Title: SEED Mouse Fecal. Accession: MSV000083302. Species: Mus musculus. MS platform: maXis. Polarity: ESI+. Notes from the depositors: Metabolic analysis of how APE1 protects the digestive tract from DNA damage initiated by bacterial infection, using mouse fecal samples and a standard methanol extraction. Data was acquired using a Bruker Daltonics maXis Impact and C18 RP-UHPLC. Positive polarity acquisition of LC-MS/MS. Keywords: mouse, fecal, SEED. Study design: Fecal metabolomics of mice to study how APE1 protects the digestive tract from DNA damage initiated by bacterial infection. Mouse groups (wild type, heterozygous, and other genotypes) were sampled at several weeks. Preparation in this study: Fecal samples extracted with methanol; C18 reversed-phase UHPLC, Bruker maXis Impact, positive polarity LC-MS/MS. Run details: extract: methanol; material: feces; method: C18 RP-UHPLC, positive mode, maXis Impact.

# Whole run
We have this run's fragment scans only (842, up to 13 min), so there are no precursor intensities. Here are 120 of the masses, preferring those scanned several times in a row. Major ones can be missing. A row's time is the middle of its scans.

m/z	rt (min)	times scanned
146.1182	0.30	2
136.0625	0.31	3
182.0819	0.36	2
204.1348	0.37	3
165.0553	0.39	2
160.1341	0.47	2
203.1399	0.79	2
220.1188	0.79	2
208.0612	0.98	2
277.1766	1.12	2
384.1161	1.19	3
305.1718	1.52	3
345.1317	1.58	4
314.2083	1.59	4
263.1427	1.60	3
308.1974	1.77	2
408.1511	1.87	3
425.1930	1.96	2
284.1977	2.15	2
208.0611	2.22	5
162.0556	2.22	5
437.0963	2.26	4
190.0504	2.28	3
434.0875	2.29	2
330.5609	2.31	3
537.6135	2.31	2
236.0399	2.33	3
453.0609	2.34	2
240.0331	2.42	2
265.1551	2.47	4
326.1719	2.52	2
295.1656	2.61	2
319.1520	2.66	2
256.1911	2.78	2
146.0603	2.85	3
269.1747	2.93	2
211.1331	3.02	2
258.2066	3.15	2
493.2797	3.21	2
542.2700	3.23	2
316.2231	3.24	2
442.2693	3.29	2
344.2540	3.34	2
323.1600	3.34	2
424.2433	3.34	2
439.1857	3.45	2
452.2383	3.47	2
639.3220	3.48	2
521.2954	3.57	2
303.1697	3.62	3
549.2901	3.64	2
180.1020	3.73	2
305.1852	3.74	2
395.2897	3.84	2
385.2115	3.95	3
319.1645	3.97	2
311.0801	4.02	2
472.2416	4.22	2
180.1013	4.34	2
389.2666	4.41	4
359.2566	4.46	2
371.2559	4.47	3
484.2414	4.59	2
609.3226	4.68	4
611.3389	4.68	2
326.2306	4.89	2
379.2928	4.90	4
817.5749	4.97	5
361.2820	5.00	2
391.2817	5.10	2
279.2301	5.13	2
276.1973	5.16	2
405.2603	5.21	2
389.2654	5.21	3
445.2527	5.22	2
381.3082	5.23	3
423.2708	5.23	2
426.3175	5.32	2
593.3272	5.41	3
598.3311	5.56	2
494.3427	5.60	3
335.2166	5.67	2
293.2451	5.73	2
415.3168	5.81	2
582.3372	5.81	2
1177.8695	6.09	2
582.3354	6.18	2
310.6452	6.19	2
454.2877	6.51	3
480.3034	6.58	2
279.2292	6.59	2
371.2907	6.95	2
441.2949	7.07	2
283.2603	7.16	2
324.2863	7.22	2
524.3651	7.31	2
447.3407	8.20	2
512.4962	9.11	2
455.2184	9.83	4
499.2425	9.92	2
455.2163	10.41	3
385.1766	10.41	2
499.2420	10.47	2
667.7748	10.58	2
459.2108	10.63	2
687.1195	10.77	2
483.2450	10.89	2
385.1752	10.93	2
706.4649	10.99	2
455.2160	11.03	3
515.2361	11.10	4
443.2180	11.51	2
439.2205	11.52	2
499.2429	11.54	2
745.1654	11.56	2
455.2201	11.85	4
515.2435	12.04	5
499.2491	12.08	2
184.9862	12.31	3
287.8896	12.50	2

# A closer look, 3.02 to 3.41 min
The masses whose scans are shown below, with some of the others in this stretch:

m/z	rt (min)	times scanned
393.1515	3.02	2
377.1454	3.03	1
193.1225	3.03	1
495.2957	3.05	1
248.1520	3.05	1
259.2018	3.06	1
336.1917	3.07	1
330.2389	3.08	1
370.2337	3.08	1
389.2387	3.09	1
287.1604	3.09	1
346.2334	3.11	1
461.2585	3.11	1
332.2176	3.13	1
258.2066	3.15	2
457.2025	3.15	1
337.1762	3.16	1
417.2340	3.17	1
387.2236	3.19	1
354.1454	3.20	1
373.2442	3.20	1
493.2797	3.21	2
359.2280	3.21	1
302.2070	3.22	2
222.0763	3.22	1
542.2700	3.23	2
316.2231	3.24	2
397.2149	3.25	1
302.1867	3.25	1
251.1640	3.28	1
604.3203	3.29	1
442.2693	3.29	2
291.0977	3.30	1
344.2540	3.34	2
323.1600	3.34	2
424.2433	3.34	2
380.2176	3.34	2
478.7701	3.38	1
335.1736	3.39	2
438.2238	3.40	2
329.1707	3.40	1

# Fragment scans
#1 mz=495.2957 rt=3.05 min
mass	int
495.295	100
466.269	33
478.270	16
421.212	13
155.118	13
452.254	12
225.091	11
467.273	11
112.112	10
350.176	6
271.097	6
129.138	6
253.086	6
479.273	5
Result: C28H39N4O4+; most likely C28H38N4O4 as [M+H]+. No structure assigned. Estimated probability 0.77. Class: Macrolactams.
Candidates for C28H38N4O4 [M+H]+, with the chance of each: O=C1CC2NCCCNCCCCN(CCCN1)C(=O)CCc1ccc(O)c(c1)Oc1ccc2cc1 (in silico) 0.17; none of these 0.83
Peak formulas, by exact mass: m/z 112.112 C7H14N+; m/z 129.138 C7H17N2+; m/z 155.118 C8H15N2O+; m/z 225.091 C15H13O2+; m/z 253.086 C16H13O3+; m/z 350.176 C22H24NO3+ (loss of C6H15N3O); m/z 421.212 C25H29N2O4+ (loss of C3H10N2); m/z 452.254 C26H34N3O4+ (loss of C2H5N); m/z 466.269 C27H36N3O4+ (loss of CH3N); m/z 478.270 C28H36N3O4+ (loss of NH3); m/z 495.295 precursor

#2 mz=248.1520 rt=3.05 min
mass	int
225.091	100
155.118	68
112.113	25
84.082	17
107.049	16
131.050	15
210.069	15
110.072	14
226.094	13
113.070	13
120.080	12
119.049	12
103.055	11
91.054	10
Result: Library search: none. No formula scored well. By mass alone: 112.113 C7H14N+, 84.082 C5H10N+. Possible markers: 84.082 (lysine or pipecolate immonium).

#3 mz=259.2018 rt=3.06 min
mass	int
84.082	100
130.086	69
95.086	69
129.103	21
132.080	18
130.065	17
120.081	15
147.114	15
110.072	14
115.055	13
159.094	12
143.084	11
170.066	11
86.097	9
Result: Best ion formula, uncertain: C13H27N2O3+. This scan alone may not settle the call. Estimated probability 0.60.
Peak formulas, by exact mass: m/z 84.082 C5H10N+ (loss of C8H17NO3); m/z 86.097 C5H12N+ (loss of C8H15NO3); m/z 95.086 C7H11+ (loss of C6H16N2O3); m/z 115.055 C9H7+; m/z 120.081 C8H10N+; m/z 129.103 C6H13N2O+ (loss of C7H14O2); m/z 130.065 C9H8N+; m/z 130.086 C6H12NO2+ (loss of C7H15NO); m/z 132.080 C9H10N+; m/z 147.114 C6H15N2O2+ (loss of C7H12O)

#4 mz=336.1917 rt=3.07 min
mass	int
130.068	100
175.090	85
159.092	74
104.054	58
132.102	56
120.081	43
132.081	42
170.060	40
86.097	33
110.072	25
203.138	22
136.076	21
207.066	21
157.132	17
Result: The ion is C17H26N3O4+. This scan alone may not settle the call. Estimated probability 0.96.
Peak formulas, by exact mass: m/z 86.097 C5H12N+; m/z 110.072 C5H8N3+; m/z 120.081 C8H10N+; m/z 132.081 C9H10N+; m/z 132.102 C6H14NO2+; m/z 136.076 C8H10NO+; m/z 157.132 C8H17N2O+ (loss of C9H9NO3); m/z 159.092 C10H11N2+ (loss of C7H15NO4); m/z 170.060 C11H8NO+; m/z 203.138 C9H19N2O3+ (loss of C8H7NO); m/z 207.066 C11H11O4+ (loss of C6H15N3)

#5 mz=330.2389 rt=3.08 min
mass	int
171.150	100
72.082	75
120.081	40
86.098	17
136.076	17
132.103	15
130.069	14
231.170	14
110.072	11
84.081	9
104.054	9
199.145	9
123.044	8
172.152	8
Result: C16H32N3O4+; most likely C16H31N3O4 as [M+H]+. No structure assigned. This scan alone may not settle the call. Estimated probability 0.82.
Peak formulas, by exact mass: m/z 72.082 C4H10N+; m/z 84.081 C5H10N+; m/z 86.098 C5H12N+; m/z 110.072 C5H8N3+; m/z 120.081 C8H10N+; m/z 123.044 C7H7O2+; m/z 132.103 C6H14NO2+ (loss of C10H18N2O2); m/z 136.076 C8H10NO+; m/z 171.150 C9H19N2O+ (loss of C7H13NO3); m/z 199.145 C10H19N2O2+ (loss of C6H13NO2); m/z 231.170 C11H23N2O3+ (loss of C5H9NO)

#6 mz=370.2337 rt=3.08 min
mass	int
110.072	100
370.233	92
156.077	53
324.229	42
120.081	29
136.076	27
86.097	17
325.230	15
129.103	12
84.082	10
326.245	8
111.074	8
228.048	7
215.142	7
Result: The ion is C18H32N3O5+. Estimated probability 0.94.
Peak formulas, by exact mass: m/z 84.082 C5H10N+; m/z 86.097 C5H12N+; m/z 110.072 C5H8N3+; m/z 120.081 C8H10N+; m/z 129.103 C6H13N2O+; m/z 136.076 C8H10NO+; m/z 156.077 C6H10N3O2+; m/z 215.142 C15H19O+; m/z 324.229 C17H30N3O3+ (loss of CH2O2); m/z 326.245 C17H32N3O3+ (loss of CO2); m/z 370.233 precursor

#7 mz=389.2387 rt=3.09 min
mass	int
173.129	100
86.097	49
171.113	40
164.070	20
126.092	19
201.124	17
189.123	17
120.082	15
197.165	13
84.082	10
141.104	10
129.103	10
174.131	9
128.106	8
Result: Best ion formula, uncertain: C17H33N4O6+. Estimated probability 0.69.
Peak formulas, by exact mass: m/z 84.082 C5H10N+; m/z 86.097 C5H12N+; m/z 120.082 C8H10N+; m/z 126.092 C7H12NO+; m/z 128.106 C7H14NO+; m/z 129.103 C6H13N2O+; m/z 141.104 C7H13N2O+; m/z 164.070 C9H10NO2+; m/z 171.113 C8H15N2O2+; m/z 173.129 C8H17N2O2+; m/z 189.123 C8H17N2O3+; m/z 197.165 C11H21N2O+ (loss of C6H12N2O5); m/z 201.124 C9H17N2O3+ (loss of C8H16N2O3)

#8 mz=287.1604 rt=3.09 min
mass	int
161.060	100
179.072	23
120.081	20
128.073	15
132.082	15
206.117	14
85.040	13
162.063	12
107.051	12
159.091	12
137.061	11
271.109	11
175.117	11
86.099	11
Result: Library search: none. No formula scored well. By mass alone: 85.040 C3H5N2O+.

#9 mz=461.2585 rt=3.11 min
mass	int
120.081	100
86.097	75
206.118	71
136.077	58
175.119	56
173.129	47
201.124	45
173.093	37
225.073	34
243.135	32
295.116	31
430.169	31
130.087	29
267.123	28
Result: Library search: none. No formula scored well. By mass alone: 86.097 C5H12N+. Possible markers: 86.097 (leucine or isoleucine immonium).

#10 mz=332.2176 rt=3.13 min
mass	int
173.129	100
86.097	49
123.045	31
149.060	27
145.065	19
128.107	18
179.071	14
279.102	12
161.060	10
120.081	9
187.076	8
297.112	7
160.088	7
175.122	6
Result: Tentatively Ser-Ile-Ile, CCC(C)C(NC(=O)C(NC(=O)C(N)CO)C(C)CC)C(=O)O or a related isomer (C15H29N3O5, [M+H]+). Estimated probability 0.51.
Candidates for C15H29N3O5 [M+H]+, with the chance of each: Ser-Ile-Ile, CCC(C)C(NC(=O)C(NC(=O)C(N)CO)C(C)CC)C(=O)O 0.08; Ser-Leu-Leu, CC(C)CC(NC(=O)C(CC(C)C)NC(=O)C(N)CO)C(=O)O 0.04; Ser-Ile-Leu, CCC(C)C(NC(=O)C(N)CO)C(=O)NC(CC(C)C)C(=O)O 0.03; none of these 0.85
Peak formulas, by exact mass: m/z 86.097 C5H12N+; m/z 120.081 C8H10N+; m/z 123.045 C7H7O2+; m/z 128.107 C7H14NO+; m/z 145.065 C10H9O+; m/z 149.060 C9H9O2+; m/z 161.060 C10H9O2+; m/z 173.129 C8H17N2O2+ (loss of C7H13NO3); m/z 175.122 C11H15N2+; m/z 179.071 C10H11O3+

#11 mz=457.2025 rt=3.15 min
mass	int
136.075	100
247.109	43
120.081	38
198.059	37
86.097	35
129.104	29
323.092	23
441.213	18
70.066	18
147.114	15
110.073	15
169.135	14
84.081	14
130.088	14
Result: Likely Gln-Tyr-Phe, NC(=O)CCC(N)C(=O)NC(Cc1ccc(O)cc1)C(=O)NC(Cc1ccccc1)C(=O)O or a close isomer (C23H28N4O6, [M+H]+). This scan alone may not settle the call. Estimated probability 0.71.
Peak formulas, by exact mass: m/z 70.066 C4H8N+; m/z 84.081 C5H10N+; m/z 86.097 C5H12N+; m/z 120.081 C8H10N+; m/z 129.104 C6H13N2O+; m/z 136.075 C8H10NO+; m/z 147.114 C6H15N2O2+; m/z 169.135 C9H17N2O+; m/z 323.092 C19H15O5+ (loss of C4H14N4O)

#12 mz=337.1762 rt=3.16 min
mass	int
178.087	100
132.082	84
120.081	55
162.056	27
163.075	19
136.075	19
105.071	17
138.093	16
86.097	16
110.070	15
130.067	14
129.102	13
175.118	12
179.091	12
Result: Best ion formula, uncertain: C17H25N2O5+. This scan alone may not settle the call. Estimated probability 0.70.
Candidates for C17H24N2O5 [M+H]+, with the chance of each: CC(C)CC(NC(=O)C(Cc1ccccc1)NCC(=O)O)C(=O)O 0.27; none of these 0.73
Peak formulas, by exact mass: m/z 86.097 C5H12N+; m/z 105.071 C8H9+; m/z 120.081 C8H10N+; m/z 129.102 C6H13N2O+; m/z 132.082 C9H10N+; m/z 136.075 C8H10NO+; m/z 162.056 C9H8NO2+ (loss of C8H17NO3); m/z 163.075 C10H11O2+ (loss of C7H14N2O3); m/z 178.087 C10H12NO2+ (loss of C7H13NO3)

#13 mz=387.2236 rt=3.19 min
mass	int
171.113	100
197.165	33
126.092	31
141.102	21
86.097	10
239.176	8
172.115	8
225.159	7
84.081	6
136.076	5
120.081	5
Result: C17H31N4O6+; most likely C17H30N4O6 as [M+H]+. No structure assigned. Estimated probability 0.77.
Peak formulas, by exact mass: m/z 84.081 C5H10N+; m/z 86.097 C5H12N+; m/z 120.081 C8H10N+; m/z 126.092 C7H12NO+; m/z 136.076 C8H10NO+; m/z 141.102 C7H13N2O+; m/z 171.113 C8H15N2O2+; m/z 197.165 C11H21N2O+ (loss of C6H10N2O5); m/z 225.159 C12H21N2O2+ (loss of C5H10N2O4); m/z 239.176 C13H23N2O2+ (loss of C4H8N2O4)

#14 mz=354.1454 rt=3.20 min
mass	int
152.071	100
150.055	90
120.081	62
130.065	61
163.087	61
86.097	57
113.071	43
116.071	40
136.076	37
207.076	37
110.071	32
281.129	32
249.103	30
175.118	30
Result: Best ion formula, uncertain: C19H20N3O4+. Estimated probability 0.53.
Candidates for C19H19N3O4 [M+H]+, with the chance of each: Cc1ncc(CO)c(C2NC(C(=O)O)Cc3c2[nH]c2ccccc32)c1O 0.50; none of these 0.50
Peak formulas, by exact mass: m/z 86.097 C5H12N+; m/z 110.071 C5H8N3+; m/z 113.071 C5H9N2O+; m/z 116.071 C5H10NO2+; m/z 120.081 C8H10N+; m/z 130.065 C9H8N+; m/z 136.076 C8H10NO+; m/z 150.055 C8H8NO2+; m/z 152.071 C8H10NO2+; m/z 163.087 C9H11N2O+ (loss of C10H9NO3); m/z 207.076 C10H11N2O3+ (loss of C9H9NO); m/z 249.103 C16H13N2O+ (loss of C3H7NO3); m/z 281.129 C17H17N2O2+ (loss of C2H3NO2)

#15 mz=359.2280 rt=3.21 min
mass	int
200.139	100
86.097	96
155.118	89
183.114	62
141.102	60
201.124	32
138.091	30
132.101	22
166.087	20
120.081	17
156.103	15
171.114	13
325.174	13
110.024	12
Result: C16H31N4O5+; most likely C16H30N4O5 as [M+H]+. No structure assigned. Estimated probability 0.96.
Peak formulas, by exact mass: m/z 86.097 C5H12N+; m/z 110.024 C5H4NO2+; m/z 120.081 C8H10N+; m/z 132.101 C6H14NO2+; m/z 138.091 C8H12NO+; m/z 141.102 C7H13N2O+; m/z 155.118 C8H15N2O+; m/z 156.103 C8H14NO2+; m/z 166.087 C9H12NO2+ (loss of C7H19N3O3); m/z 171.114 C8H15N2O2+ (loss of C8H16N2O3); m/z 183.114 C9H15N2O2+ (loss of C7H16N2O3); m/z 200.139 C9H18N3O2+ (loss of C7H13NO3); m/z 201.124 C9H17N2O3+ (loss of C7H14N2O2)

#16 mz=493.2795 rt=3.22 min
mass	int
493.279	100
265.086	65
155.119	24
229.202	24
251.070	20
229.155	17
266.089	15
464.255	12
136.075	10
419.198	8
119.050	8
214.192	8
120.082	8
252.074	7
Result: C28H37N4O4+; most likely C28H36N4O4 as [M+H]+. No structure assigned. Estimated probability 0.90.
Candidates for C28H36N4O4 [M+H]+, with the chance of each: O=C1C2c3cc(ccc3OC2c2ccc(O)cc2)C2CC(O)=NCCCN1CCCCNCCCN2 0.27; O=C1CC2NCCCNCCCCN(CCCN1)C(=O)C=Cc1ccc(O)c(c1)Oc1ccc2cc1 0.15; O=C1CC2NCCCNCCCCN(CCCN1)C(=O)C1c3c(cccc32)OC1c1ccc(O)cc1 0.14; none of these 0.44
Peak formulas, by exact mass: m/z 119.050 C8H7O+; m/z 120.082 C8H10N+; m/z 136.075 C8H10NO+; m/z 155.119 C8H15N2O+; m/z 229.155 C11H21N2O3+; m/z 229.202 C11H25N4O+; m/z 251.070 C16H11O3+; m/z 265.086 C17H13O3+; m/z 419.198 C25H27N2O4+ (loss of C3H10N2); m/z 464.255 C27H34N3O4+ (loss of CH3N); m/z 493.279 precursor

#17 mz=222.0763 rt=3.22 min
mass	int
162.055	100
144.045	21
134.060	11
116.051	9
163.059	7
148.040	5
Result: C11H12NO4+; most likely C11H11NO4 as [M+H]+. No structure assigned. This scan alone may not settle the call. Estimated probability 0.86.
Candidates for C11H11NO4 [M+H]+, with the chance of each: Methyl 5-hydroxyoxindole-3-acetate, COC(=O)CC1C(=O)Nc2ccc(O)cc21 0.09; 3,5-dihydroxy-3-(2-oxopropyl)-1H-indol-2-one, CC(=O)CC1(O)C(=O)Nc2ccc(O)cc21 0.04; none of these 0.87
Peak formulas, by exact mass: m/z 116.051 C8H6N+ (loss of C3H6O4); m/z 134.060 C8H8NO+ (loss of C3H4O3); m/z 144.045 C9H6NO+ (loss of C2H6O3); m/z 148.040 C8H6NO2+ (loss of C3H6O2); m/z 162.055 C9H8NO2+ (loss of C2H4O2)

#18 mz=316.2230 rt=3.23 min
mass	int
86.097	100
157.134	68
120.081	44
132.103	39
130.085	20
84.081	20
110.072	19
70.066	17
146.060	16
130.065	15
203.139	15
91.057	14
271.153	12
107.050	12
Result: Best ion formula, uncertain: C15H30N3O4+. This scan alone may not settle the call. Estimated probability 0.80.
Peak formulas, by exact mass: m/z 70.066 C4H8N+; m/z 84.081 C5H10N+; m/z 86.097 C5H12N+; m/z 107.050 C7H7O+; m/z 110.072 C5H8N3+; m/z 120.081 C8H10N+; m/z 130.065 C9H8N+; m/z 130.085 C6H12NO2+ (loss of C9H18N2O2); m/z 132.103 C6H14NO2+ (loss of C9H16N2O2); m/z 146.060 C9H8NO+; m/z 157.134 C8H17N2O+ (loss of C7H13NO3); m/z 203.139 C9H19N2O3+ (loss of C6H11NO)

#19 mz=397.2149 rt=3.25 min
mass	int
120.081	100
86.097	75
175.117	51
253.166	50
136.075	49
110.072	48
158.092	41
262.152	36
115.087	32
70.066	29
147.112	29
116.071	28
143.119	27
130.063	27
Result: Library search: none. No formula scored well. By mass alone: 143.119 C7H15N2O+, 116.071 C5H10NO2+, 115.087 C5H11N2O+, 86.097 C5H12N+, 70.066 C4H8N+. Possible markers: 86.097 (leucine or isoleucine immonium), 70.066 (proline immonium).

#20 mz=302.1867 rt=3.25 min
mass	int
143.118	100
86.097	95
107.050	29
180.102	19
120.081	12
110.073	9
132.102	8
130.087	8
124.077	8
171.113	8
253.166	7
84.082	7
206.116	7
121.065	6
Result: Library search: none. Formula candidates: C14H28N3O2S+, score 0.11. By mass alone: 86.097 C5H12N+, 84.082 C5H10N+. Possible markers: 86.097 (leucine or isoleucine immonium).

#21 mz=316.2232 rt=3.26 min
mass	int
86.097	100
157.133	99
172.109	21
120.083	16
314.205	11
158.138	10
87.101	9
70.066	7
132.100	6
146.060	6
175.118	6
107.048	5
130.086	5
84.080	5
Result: Best ion formula, uncertain: C15H30N3O4+. Estimated probability 0.82.
Peak formulas, by exact mass: m/z 70.066 C4H8N+; m/z 84.080 C5H10N+; m/z 86.097 C5H12N+; m/z 107.048 C7H7O+; m/z 130.086 C6H12NO2+ (loss of C9H18N2O2); m/z 132.100 C6H14NO2+ (loss of C9H16N2O2); m/z 146.060 C9H8NO+; m/z 157.133 C8H17N2O+ (loss of C7H13NO3); m/z 172.109 C7H14N3O2+ (loss of C8H16O2)

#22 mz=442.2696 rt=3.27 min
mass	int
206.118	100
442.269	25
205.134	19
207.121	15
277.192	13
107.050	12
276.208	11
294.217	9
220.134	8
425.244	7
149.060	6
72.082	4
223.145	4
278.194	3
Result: C25H36N3O4+; most likely C25H35N3O4 as [M+H]+. No structure assigned. Estimated probability 0.87. Class: Phenols.
Candidates for C25H35N3O4 [M+H]+, with the chance of each: NCCCCN(CCCNC(=O)CCc1ccc(O)cc1)C(=O)CCc1ccc(O)cc1 (in silico) 0.11; O=C(CCc1ccc(O)cc1)NCCCCNCCCNC(=O)CCc1ccc(O)cc1 (in silico) 0.05; none of these 0.84
Peak formulas, by exact mass: m/z 72.082 C4H10N+; m/z 107.050 C7H7O+; m/z 149.060 C9H9O2+; m/z 205.134 C12H17N2O+; m/z 206.118 C12H16NO2+; m/z 220.134 C13H18NO2+; m/z 276.208 C16H26N3O+ (loss of C9H10O3); m/z 294.217 C16H28N3O2+ (loss of C9H8O2); m/z 425.244 C25H33N2O4+ (loss of NH3); m/z 442.269 precursor

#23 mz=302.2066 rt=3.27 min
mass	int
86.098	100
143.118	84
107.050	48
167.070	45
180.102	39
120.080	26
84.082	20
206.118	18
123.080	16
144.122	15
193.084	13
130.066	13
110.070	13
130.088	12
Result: C14H28N3O4+; most likely C14H27N3O4 as [M+H]+. No structure assigned. This scan alone may not settle the call. Estimated probability 0.91.
Peak formulas, by exact mass: m/z 84.082 C5H10N+; m/z 86.098 C5H12N+; m/z 107.050 C7H7O+; m/z 110.070 C5H8N3+ (loss of C9H20O4); m/z 120.080 C8H10N+; m/z 123.080 C8H11O+ (loss of C6H17N3O3); m/z 130.066 C9H8N+; m/z 143.118 C7H15N2O+ (loss of C7H13NO3); m/z 206.118 C12H16NO2+

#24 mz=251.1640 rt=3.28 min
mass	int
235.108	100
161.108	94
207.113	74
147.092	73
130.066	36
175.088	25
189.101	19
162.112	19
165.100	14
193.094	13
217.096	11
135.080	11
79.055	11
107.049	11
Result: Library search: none. No formula scored well. By mass alone: 79.055 C6H7+.

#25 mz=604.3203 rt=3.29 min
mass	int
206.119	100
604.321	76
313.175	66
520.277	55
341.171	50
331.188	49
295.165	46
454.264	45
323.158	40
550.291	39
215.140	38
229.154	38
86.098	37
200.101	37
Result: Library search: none. Formula candidates: C31H46N3O9+, score 0.18. Mass differences fit 3 H2O to 550.291. By mass alone: 86.098 C5H12N+. Possible markers: 86.098 (leucine or isoleucine immonium).

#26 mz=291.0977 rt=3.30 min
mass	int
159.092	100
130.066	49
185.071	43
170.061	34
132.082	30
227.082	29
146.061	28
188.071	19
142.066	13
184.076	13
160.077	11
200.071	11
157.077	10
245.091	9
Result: [M+H]+ of C14H14N2O5; best candidate, uncertain: Malonyltryptophan, O=C(O)CC(=O)NC(Cc1c[nH]c2ccccc12)C(=O)O. Estimated probability 0.66.
Candidates for C14H14N2O5 [M+H]+, with the chance of each: Malonyltryptophan, O=C(O)CC(=O)NC(Cc1c[nH]c2ccccc12)C(=O)O 0.66; none of these 0.34
Peak formulas, by exact mass: m/z 130.066 C9H8N+ (loss of C5H7NO5); m/z 132.082 C9H10N+ (loss of C5H5NO5); m/z 142.066 C10H8N+ (loss of C4H7NO5); m/z 146.061 C9H8NO+ (loss of C5H7NO4); m/z 157.077 C10H9N2+ (loss of C4H6O5); m/z 159.092 C10H11N2+ (loss of C4H4O5); m/z 170.061 C11H8NO+ (loss of C3H7NO4); m/z 184.076 C12H10NO+ (loss of C2H5NO4); m/z 185.071 C11H9N2O+ (loss of C3H6O4); m/z 188.071 C11H10NO2+ (loss of C3H5NO3); m/z 200.071 C12H10NO2+ (loss of C2H5NO3); m/z 227.082 C13H11N2O2+ (loss of CH2O2 + H2O); m/z 245.091 C13H13N2O3+ (loss of CH2O2)

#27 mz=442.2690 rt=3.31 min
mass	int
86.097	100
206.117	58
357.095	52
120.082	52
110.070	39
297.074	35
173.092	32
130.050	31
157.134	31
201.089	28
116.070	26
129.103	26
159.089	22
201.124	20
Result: C25H36N3O4+; most likely C25H35N3O4 as [M+H]+. No structure assigned. This scan alone may not settle the call. Estimated probability 0.76.
Candidates for C25H35N3O4 [M+H]+, with the chance of each: NCCCCN(CCCNC(=O)CCc1ccc(O)cc1)C(=O)CCc1ccc(O)cc1 (in silico) 0.12; O=C(CCc1ccc(O)cc1)NCCCCNCCCNC(=O)CCc1ccc(O)cc1 (in silico) 0.04; none of these 0.84
Peak formulas, by exact mass: m/z 86.097 C5H12N+; m/z 110.070 C5H8N3+; m/z 116.070 C5H10NO2+; m/z 129.103 C6H13N2O+; m/z 130.050 C5H8NO3+; m/z 157.134 C8H17N2O+; m/z 173.092 C7H13N2O3+; m/z 201.124 C9H17N2O3+; m/z 206.117 C12H16NO2+

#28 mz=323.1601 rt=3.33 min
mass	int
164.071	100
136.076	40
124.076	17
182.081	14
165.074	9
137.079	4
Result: Best ion formula, uncertain: C16H23N2O5+. Estimated probability 0.51.
Peak formulas, by exact mass: m/z 124.076 C7H10NO+ (loss of C9H13NO4); m/z 136.076 C8H10NO+ (loss of C8H13NO4); m/z 164.071 C9H10NO2+ (loss of C7H13NO3); m/z 182.081 C9H12NO3+ (loss of C7H11NO2)

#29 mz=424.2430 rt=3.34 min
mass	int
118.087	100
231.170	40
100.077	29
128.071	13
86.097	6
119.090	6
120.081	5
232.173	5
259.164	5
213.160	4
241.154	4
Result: C21H34N3O6+; most likely C21H33N3O6 as [M+H]+. No structure assigned. This scan alone may not settle the call. Estimated probability 0.80.
Peak formulas, by exact mass: m/z 86.097 C5H12N+; m/z 100.077 C5H10NO+; m/z 118.087 C5H12NO2+; m/z 120.081 C8H10N+; m/z 128.071 C6H10NO2+; m/z 231.170 C11H23N2O3+ (loss of C10H11NO3); m/z 259.164 C12H23N2O4+ (loss of C9H11NO2)

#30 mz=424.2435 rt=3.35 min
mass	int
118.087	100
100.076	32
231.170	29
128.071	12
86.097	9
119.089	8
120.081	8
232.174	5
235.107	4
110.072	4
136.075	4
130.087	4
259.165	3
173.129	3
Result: C21H34N3O6+; most likely C21H33N3O6 as [M+H]+. No structure assigned. This scan alone may not settle the call. Estimated probability 0.83.
Peak formulas, by exact mass: m/z 86.097 C5H12N+; m/z 100.076 C5H10NO+; m/z 110.072 C5H8N3+; m/z 118.087 C5H12NO2+; m/z 120.081 C8H10N+; m/z 128.071 C6H10NO2+; m/z 231.170 C11H23N2O3+ (loss of C10H11NO3); m/z 235.107 C12H15N2O3+ (loss of C9H19NO3)

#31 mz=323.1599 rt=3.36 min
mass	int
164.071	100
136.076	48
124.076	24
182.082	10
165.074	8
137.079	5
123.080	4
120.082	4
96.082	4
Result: The ion is C16H23N2O5+. Estimated probability 0.98.
Peak formulas, by exact mass: m/z 123.080 C8H11O+; m/z 124.076 C7H10NO+ (loss of C9H13NO4); m/z 136.076 C8H10NO+ (loss of C8H13NO4); m/z 164.071 C9H10NO2+ (loss of C7H13NO3); m/z 182.082 C9H12NO3+ (loss of C7H11NO2)

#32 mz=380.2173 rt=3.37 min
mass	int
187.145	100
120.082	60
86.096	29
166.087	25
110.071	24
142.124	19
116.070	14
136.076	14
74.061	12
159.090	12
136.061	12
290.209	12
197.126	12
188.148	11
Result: Best ion formula, uncertain: C19H30N3O5+. Estimated probability 0.59.
Candidates for C19H29N3O5 [M+H]+, with the chance of each: Thr-Leu-Phe, CC(C)CC(NC(=O)C(N)C(C)O)C(=O)NC(Cc1ccccc1)C(=O)O 0.23; Thr-Ile-Phe, CCC(C)C(NC(=O)C(N)C(C)O)C(=O)NC(Cc1ccccc1)C(=O)O 0.17; Ile-Thr-Phe, CCC(C)C(N)C(=O)NC(C(=O)NC(Cc1ccccc1)C(=O)O)C(C)O 0.03; none of these 0.57
Peak formulas, by exact mass: m/z 74.061 C3H8NO+; m/z 86.096 C5H12N+; m/z 110.071 C5H8N3+; m/z 116.070 C5H10NO2+; m/z 120.082 C8H10N+; m/z 136.061 C4H10NO4+; m/z 136.076 C8H10NO+; m/z 159.090 C10H11N2+; m/z 166.087 C9H12NO2+; m/z 187.145 C9H19N2O2+ (loss of C10H11NO3); m/z 197.126 C10H17N2O2+ (loss of C9H13NO3)

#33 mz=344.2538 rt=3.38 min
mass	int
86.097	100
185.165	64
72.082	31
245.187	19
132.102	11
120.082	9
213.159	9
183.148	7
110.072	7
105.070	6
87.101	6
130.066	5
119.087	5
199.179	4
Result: C17H34N3O4+; most likely C17H33N3O4 as [M+H]+. No structure assigned. This scan alone may not settle the call. Estimated probability 0.91.
Peak formulas, by exact mass: m/z 72.082 C4H10N+; m/z 86.097 C5H12N+; m/z 105.070 C8H9+; m/z 110.072 C5H8N3+; m/z 119.087 C9H11+; m/z 120.082 C8H10N+; m/z 130.066 C9H8N+; m/z 132.102 C6H14NO2+; m/z 183.148 C10H19N2O+ (loss of C7H15NO3); m/z 185.165 C10H21N2O+ (loss of C7H13NO3); m/z 199.179 C11H23N2O+ (loss of C6H11NO3); m/z 213.159 C11H21N2O2+ (loss of C6H13NO2); m/z 245.187 C12H25N2O3+ (loss of C5H9NO)

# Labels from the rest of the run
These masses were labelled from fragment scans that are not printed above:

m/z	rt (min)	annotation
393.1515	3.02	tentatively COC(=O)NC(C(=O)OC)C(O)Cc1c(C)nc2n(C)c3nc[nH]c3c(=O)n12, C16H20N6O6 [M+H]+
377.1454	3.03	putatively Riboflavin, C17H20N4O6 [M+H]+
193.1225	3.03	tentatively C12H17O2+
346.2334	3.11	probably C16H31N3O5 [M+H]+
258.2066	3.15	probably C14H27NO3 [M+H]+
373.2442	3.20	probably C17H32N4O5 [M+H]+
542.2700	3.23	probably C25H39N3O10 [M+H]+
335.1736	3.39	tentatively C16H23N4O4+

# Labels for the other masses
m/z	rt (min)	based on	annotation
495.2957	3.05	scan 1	probably C28H38N4O4 [M+H]+
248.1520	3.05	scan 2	unknown
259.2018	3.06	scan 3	tentatively C13H27N2O3+
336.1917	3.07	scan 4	probably C17H26N3O4+
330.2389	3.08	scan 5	probably C16H31N3O4 [M+H]+
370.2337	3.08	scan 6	C18H32N3O5+
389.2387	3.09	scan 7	tentatively C17H33N4O6+
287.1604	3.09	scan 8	unknown
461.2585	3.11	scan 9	unknown
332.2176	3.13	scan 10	tentatively Ser-Ile-Ile or an isomer, C15H29N3O5 [M+H]+
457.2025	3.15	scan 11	likely Gln-Tyr-Phe or an isomer, C23H28N4O6 [M+H]+
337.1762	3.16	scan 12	tentatively C17H25N2O5+
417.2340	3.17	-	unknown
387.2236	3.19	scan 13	probably C17H30N4O6 [M+H]+
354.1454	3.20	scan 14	tentatively C19H20N3O4+
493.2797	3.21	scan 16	probably C28H36N4O4 [M+H]+
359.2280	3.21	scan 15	probably C16H30N4O5 [M+H]+
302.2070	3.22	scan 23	probably C14H27N3O4 [M+H]+
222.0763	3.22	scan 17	probably C11H11NO4 [M+H]+
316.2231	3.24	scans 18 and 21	tentatively C15H30N3O4+
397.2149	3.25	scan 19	unknown
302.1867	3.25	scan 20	unknown
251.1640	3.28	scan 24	unknown
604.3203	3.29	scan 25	unknown
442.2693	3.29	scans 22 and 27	probably C25H35N3O4 [M+H]+
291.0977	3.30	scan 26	tentatively Malonyltryptophan, C14H14N2O5 [M+H]+
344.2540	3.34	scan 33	probably C17H33N3O4 [M+H]+
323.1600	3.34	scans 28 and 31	tentatively C16H23N2O5+
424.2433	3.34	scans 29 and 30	probably C21H33N3O6 [M+H]+
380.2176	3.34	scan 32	tentatively C19H30N3O5+
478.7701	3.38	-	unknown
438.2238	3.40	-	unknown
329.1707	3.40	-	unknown